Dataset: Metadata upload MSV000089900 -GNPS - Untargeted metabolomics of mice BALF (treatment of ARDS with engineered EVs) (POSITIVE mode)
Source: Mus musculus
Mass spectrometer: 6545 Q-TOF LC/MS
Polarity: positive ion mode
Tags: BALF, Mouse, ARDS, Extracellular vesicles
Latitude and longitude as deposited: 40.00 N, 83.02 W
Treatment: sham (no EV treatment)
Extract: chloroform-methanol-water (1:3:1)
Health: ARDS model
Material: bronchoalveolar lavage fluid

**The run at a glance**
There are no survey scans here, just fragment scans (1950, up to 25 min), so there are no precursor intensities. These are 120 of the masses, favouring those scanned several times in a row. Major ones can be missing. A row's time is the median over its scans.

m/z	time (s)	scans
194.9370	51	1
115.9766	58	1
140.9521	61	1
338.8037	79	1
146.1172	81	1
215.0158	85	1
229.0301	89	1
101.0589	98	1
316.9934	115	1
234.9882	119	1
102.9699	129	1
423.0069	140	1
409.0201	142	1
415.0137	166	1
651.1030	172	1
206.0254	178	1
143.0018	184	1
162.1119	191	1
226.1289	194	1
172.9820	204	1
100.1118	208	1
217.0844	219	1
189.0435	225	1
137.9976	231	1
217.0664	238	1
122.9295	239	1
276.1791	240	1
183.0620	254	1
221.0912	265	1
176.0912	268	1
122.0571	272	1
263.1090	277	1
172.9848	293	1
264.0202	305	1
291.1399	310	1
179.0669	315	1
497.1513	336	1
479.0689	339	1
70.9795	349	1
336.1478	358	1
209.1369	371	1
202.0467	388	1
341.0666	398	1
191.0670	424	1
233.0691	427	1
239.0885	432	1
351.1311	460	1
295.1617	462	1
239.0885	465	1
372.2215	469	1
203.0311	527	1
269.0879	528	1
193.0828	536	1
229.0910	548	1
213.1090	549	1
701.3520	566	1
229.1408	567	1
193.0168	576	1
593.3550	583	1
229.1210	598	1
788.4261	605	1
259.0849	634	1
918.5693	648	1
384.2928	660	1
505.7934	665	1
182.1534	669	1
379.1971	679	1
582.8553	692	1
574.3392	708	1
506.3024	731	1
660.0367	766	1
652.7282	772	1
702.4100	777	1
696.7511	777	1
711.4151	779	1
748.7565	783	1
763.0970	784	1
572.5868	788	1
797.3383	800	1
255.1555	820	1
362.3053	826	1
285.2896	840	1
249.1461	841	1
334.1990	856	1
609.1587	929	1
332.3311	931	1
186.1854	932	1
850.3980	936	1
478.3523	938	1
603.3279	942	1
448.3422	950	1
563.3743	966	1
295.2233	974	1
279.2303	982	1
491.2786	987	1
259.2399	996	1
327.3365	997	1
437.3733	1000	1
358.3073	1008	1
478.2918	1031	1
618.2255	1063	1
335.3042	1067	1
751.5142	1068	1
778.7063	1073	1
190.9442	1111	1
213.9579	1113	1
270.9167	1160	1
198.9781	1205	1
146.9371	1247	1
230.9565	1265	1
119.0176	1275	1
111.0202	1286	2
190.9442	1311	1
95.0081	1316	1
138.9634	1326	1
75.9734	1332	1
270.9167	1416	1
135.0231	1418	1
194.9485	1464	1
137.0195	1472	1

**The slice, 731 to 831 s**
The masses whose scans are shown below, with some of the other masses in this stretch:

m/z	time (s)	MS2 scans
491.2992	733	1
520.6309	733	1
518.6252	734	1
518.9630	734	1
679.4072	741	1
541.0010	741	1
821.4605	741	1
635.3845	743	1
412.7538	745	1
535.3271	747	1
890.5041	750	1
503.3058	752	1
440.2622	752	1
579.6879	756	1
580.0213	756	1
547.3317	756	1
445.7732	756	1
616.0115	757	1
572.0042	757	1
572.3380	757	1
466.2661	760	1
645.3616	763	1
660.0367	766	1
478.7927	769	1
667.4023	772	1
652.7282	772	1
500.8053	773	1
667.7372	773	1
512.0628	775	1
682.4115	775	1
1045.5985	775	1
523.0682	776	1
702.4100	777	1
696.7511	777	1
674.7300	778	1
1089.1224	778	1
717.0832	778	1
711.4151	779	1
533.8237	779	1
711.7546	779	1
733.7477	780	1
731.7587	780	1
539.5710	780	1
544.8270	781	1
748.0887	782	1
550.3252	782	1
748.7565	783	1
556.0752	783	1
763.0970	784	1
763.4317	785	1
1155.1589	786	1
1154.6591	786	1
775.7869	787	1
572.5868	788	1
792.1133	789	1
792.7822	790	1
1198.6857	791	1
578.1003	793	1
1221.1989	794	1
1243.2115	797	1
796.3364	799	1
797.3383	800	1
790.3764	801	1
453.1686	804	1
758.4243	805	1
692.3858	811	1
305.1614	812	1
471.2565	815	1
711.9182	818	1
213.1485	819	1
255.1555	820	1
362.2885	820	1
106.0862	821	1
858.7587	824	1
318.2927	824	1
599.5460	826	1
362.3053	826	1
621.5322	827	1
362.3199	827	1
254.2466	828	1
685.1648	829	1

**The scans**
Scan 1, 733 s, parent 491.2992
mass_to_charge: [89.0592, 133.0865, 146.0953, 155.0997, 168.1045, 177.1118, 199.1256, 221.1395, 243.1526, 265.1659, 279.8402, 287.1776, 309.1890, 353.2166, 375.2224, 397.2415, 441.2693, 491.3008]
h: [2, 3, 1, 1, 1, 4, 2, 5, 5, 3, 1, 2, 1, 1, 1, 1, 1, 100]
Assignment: No confident formula. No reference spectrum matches.

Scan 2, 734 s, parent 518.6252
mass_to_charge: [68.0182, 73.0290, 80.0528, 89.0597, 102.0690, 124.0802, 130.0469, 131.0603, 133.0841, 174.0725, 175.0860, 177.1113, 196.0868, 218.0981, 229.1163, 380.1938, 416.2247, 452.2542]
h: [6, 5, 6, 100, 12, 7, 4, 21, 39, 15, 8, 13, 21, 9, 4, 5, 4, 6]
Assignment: No confident formula. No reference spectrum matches.

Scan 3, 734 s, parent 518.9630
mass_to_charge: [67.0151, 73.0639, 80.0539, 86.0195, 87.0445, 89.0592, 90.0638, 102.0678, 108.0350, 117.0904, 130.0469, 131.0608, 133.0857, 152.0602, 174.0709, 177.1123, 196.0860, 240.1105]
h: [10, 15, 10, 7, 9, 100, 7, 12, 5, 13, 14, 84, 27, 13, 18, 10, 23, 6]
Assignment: No confident formula. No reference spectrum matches.

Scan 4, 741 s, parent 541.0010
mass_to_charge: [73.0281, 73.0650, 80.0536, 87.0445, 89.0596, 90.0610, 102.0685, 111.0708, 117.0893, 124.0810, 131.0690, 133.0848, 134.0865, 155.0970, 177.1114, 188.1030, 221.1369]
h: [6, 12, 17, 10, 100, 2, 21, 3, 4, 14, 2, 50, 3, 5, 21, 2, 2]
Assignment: No confident formula. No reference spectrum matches.

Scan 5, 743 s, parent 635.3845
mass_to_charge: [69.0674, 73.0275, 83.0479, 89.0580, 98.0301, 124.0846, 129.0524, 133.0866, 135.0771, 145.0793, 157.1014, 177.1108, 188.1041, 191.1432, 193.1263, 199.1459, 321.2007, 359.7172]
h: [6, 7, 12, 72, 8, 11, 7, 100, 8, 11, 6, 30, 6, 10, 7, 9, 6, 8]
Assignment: Best ion formula, uncertain: C28H59O15+. This scan alone may not settle the call.

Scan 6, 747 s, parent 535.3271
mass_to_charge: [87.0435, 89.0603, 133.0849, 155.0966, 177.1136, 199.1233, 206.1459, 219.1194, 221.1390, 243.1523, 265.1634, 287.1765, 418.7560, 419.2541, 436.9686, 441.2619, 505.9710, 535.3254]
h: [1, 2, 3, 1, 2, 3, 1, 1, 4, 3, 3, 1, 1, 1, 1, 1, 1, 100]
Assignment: No confident formula. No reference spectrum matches.

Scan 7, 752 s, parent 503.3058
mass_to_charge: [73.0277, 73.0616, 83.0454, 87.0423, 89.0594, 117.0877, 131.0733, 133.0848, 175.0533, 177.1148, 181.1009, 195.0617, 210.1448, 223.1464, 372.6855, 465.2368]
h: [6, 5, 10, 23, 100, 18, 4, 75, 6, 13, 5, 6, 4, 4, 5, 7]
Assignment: [M+H]+ of C22H46O12, probably undecaethylene glycol, OCCOCCOCCOCCOCCOCCOCCOCCOCCOCCOCCO. Likely class: Organooxygen compounds. This scan alone may not settle the call.
Peaks: 181.1009 = C14H13+ | 133.0848 = C6H13O3+ (*CCOCCOCCO) | 89.0594 = C4H9O2+ (*CCOCCO) | 73.0277 = C3H5O2+
Ranked candidates for C22H46O12 [M+H]+: undecaethylene glycol, OCCOCCOCCOCCOCCOCCOCCOCCOCCOCCOCCO: 90% | something else: 10%

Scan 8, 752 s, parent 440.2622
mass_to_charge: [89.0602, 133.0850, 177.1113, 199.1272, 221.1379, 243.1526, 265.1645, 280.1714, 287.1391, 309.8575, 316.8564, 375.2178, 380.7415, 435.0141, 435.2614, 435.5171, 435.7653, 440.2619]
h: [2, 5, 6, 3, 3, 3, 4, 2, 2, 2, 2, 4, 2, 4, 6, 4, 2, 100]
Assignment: No confident formula. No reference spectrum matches.

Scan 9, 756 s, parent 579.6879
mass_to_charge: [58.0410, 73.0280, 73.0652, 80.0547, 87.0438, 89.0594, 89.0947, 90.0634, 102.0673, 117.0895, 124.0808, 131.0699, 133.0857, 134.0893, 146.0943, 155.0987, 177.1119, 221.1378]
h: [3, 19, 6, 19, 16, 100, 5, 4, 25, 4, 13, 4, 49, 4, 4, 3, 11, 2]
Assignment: No confident formula. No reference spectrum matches.

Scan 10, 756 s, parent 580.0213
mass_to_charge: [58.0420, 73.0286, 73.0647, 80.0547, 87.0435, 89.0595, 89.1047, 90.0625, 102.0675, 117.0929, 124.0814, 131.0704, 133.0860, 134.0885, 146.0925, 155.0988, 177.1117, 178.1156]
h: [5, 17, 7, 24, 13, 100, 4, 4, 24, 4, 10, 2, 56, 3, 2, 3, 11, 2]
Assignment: No confident formula. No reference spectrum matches.

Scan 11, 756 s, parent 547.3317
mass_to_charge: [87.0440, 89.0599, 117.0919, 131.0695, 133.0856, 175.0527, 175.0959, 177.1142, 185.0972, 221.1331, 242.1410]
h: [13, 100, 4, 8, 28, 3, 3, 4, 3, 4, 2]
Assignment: [M+H]+ of C24H50O13; probably dodecaethylene glycol, OCCOCCOCCOCCOCCOCCOCCOCCOCCOCCOCCOCCO or a near isomer. Likely class: Organooxygen compounds.
Peaks: 133.0856 = C6H13O3+ | 131.0695 = C6H11O3+ | 89.0599 = C4H9O2+ | 87.0440 = C4H7O2+
Ranked candidates for C24H50O13 [M+H]+: dodecaethylene glycol, OCCOCCOCCOCCOCCOCCOCCOCCOCCOCCOCCOCCO: 43% | something else: 57%

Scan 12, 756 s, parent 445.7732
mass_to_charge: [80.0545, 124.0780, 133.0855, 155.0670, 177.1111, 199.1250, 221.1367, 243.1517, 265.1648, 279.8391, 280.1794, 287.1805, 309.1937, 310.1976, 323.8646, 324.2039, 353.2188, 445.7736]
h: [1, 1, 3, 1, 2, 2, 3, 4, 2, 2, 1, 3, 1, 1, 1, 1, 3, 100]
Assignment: No confident formula. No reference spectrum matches.

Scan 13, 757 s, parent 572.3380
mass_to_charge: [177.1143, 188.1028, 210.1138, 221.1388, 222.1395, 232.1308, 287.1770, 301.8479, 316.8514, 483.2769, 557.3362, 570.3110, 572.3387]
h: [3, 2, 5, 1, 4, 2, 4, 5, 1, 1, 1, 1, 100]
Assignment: Best ion formula, uncertain: C24H50N3O12+. This scan alone may not settle the call.
Peaks: 572.3387 = C24H50N3O12+ precursor | 483.2769 = C22H43O11+ (loss of C2H7N3O) | 287.1770 = C22H23+ | 232.1308 = C14H18NO2+ | 222.1395 = C17H18+• | 221.1388 = C10H21O5+ | 210.1138 = C14H14N2+• | 188.1028 = C7H14N3O3+ | 177.1143 = C11H15NO+•

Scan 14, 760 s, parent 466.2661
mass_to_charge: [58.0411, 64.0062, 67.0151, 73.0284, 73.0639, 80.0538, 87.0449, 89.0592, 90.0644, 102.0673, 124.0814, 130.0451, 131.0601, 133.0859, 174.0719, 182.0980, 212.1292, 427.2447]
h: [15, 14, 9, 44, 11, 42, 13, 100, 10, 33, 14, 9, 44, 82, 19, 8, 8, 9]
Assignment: No confident formula. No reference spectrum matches.

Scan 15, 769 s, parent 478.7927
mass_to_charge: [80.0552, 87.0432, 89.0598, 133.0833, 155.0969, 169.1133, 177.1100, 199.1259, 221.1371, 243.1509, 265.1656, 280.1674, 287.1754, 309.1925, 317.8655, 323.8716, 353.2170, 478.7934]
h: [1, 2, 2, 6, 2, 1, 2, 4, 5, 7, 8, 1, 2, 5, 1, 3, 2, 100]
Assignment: No confident formula. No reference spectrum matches.

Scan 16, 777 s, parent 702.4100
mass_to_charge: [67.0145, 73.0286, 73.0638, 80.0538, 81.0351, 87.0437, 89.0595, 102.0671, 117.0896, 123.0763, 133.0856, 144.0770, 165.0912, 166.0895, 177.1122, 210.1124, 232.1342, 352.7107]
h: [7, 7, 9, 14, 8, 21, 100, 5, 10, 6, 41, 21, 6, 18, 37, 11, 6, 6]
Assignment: No confident formula. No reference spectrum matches.

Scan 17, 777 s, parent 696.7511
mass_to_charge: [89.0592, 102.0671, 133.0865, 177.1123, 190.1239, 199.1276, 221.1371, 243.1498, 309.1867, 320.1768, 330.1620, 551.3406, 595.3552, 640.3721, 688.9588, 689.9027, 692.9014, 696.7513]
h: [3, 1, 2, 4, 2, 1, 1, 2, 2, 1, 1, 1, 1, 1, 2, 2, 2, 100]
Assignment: No confident formula. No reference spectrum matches.

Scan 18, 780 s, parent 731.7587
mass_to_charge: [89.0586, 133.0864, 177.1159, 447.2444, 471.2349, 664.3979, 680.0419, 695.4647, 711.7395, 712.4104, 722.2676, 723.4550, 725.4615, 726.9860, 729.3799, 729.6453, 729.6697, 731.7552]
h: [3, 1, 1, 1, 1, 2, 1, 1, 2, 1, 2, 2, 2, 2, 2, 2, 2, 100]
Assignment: No confident formula. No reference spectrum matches.

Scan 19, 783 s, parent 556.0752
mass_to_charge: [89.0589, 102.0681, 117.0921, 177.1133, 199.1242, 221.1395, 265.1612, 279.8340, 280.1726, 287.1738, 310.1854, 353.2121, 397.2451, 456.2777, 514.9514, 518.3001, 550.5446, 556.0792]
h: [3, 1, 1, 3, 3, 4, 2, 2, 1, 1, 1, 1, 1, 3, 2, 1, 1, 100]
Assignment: No confident formula. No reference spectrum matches.

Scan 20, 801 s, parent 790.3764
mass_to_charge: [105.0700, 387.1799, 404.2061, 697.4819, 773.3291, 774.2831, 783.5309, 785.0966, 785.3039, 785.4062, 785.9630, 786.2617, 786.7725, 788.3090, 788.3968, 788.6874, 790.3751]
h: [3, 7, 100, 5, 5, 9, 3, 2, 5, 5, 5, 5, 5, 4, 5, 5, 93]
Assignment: Ion C44H56NO12+, likely [2M+NH4]+ of C22H26O6; structure open. This ion alone may not settle the call.
Peaks: 790.3751 = C44H56NO12+ precursor | 404.2061 = C22H30NO6+ | 387.1799 = C22H27O6+

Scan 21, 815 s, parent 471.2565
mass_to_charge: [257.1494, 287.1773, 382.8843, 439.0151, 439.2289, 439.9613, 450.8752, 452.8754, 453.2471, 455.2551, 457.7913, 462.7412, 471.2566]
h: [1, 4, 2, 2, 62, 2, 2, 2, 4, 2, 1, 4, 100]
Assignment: Losses from the precursor: CH4O to 439.2289. Candidate ion formulas, none certain: C22H40NaO9+ 0.09. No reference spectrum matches.

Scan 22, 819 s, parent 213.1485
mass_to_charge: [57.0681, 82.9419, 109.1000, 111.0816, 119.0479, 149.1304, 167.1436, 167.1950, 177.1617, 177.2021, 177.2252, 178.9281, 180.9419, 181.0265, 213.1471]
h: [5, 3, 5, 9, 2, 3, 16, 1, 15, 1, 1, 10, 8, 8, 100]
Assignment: Composition C12H21O3+; not identified further. This scan alone may not settle the call.

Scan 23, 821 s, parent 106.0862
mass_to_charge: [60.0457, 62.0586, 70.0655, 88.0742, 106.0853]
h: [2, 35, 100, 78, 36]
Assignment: Composition C4H12NO2+; not identified further. This scan alone may not settle the call.

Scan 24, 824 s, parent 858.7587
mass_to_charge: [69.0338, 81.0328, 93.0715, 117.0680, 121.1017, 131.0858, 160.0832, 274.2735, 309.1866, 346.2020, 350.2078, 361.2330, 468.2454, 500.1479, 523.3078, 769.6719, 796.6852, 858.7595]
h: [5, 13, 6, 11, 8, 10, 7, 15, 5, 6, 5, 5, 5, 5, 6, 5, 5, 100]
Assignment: No confident formula. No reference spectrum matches.

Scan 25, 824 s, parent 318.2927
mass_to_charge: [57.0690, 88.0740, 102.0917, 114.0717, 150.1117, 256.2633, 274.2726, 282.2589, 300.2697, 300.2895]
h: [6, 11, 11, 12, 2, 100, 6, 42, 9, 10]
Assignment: No confident formula. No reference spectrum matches.

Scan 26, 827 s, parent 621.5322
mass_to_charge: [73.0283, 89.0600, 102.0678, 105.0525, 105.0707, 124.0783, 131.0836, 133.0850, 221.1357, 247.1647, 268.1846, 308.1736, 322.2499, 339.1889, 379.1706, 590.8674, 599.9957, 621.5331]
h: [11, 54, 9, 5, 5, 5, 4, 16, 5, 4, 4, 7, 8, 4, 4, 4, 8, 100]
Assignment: No confident formula. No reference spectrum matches.

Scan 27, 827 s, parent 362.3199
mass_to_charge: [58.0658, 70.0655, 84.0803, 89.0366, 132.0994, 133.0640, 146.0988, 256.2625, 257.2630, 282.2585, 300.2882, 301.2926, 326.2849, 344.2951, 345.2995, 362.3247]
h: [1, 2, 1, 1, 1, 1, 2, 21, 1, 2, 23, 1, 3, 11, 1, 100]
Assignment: No confident formula. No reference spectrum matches.

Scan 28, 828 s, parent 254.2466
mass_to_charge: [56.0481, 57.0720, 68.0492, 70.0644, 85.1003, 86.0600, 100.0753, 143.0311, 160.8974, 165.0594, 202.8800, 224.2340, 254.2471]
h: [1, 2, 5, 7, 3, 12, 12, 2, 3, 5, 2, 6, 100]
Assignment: Composition C16H32NO+; not identified further.
Peaks: 254.2471 = C16H32NO+ precursor | 100.0753 = C5H10NO+ | 86.0600 = C4H8NO+ | 85.1003 = C6H13+ | 70.0644 = C4H8N+ | 68.0492 = C4H6N+

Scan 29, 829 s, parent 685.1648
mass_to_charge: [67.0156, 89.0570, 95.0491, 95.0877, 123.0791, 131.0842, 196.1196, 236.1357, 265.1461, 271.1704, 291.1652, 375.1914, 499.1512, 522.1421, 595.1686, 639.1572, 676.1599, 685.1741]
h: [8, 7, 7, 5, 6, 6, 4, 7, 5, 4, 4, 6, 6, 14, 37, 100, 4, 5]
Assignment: Losses from the precursor: CH2O2 to 639.1572. No confident formula. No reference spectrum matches.

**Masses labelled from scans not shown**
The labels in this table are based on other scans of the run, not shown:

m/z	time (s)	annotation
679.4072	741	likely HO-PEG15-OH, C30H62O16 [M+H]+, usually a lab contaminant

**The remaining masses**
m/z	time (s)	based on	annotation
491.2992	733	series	probably a PEG-type polymer or detergent, in a series with steps of C2H4O
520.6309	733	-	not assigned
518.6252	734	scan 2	not assigned
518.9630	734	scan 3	not assigned
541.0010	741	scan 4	not assigned
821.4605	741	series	probably a PEG-type polymer or detergent, in a series with steps of C2H4O
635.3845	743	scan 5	tentatively C28H59O15+, in a PEG-type series, so probably a contaminant
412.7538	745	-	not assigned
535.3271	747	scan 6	not assigned
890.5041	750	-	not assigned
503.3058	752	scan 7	likely undecaethylene glycol, C22H46O12 [M+H]+, usually a lab contaminant
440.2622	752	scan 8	not assigned
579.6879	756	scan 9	not assigned
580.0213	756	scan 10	not assigned
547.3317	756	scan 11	likely dodecaethylene glycol or an isomer, C24H50O13 [M+H]+, usually a lab contaminant
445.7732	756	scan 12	not assigned
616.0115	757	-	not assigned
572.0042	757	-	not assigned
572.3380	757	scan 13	tentatively C24H50N3O12+
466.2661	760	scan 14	not assigned
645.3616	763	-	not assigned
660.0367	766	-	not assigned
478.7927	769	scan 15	not assigned
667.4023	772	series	probably a PEG-type polymer or detergent, in a series with steps of C2H4O
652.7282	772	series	probably a PEG-type polymer or detergent, in a series with steps of C2H4O
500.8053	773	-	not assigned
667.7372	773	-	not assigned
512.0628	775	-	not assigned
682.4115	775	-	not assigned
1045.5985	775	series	probably a PEG-type polymer or detergent, in a series with steps of C2H4O
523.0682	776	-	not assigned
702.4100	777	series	probably a PEG-type polymer or detergent, in a series with steps of C2H4O
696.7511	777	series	probably a PEG-type polymer or detergent, in a series with steps of C2H4O
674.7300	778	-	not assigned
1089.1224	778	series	probably a PEG-type polymer or detergent, in a series with steps of C2H4O
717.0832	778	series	probably a PEG-type polymer or detergent, in a series with steps of C2H4O
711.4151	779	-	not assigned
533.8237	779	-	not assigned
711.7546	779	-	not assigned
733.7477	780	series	probably a PEG-type polymer or detergent, in a series with steps of C2H4O
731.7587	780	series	probably a PEG-type polymer or detergent, in a series with steps of C2H4O
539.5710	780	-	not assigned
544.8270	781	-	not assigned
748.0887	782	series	probably a PEG-type polymer or detergent, in a series with steps of C2H4O
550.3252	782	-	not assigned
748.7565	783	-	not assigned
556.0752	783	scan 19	not assigned
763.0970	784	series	probably a PEG-type polymer or detergent, in a series with steps of C2H4O
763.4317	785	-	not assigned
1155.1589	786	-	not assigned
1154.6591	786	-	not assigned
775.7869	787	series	probably a PEG-type polymer or detergent, in a series with steps of C2H4O
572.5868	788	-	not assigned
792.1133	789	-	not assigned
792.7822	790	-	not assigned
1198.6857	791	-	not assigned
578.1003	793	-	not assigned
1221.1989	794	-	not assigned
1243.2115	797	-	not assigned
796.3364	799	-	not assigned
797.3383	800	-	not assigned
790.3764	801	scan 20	probably C22H26O6 [2M+NH4]+
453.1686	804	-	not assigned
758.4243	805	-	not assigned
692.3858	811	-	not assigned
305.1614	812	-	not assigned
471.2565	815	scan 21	not assigned
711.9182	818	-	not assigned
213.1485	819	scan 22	probably C12H21O3+
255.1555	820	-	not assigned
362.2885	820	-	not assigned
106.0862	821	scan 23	probably C4H12NO2+
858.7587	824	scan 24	not assigned
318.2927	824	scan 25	not assigned
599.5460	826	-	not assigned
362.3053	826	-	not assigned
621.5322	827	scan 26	not assigned
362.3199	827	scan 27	not assigned
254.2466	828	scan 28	C16H32NO+
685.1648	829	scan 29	not assigned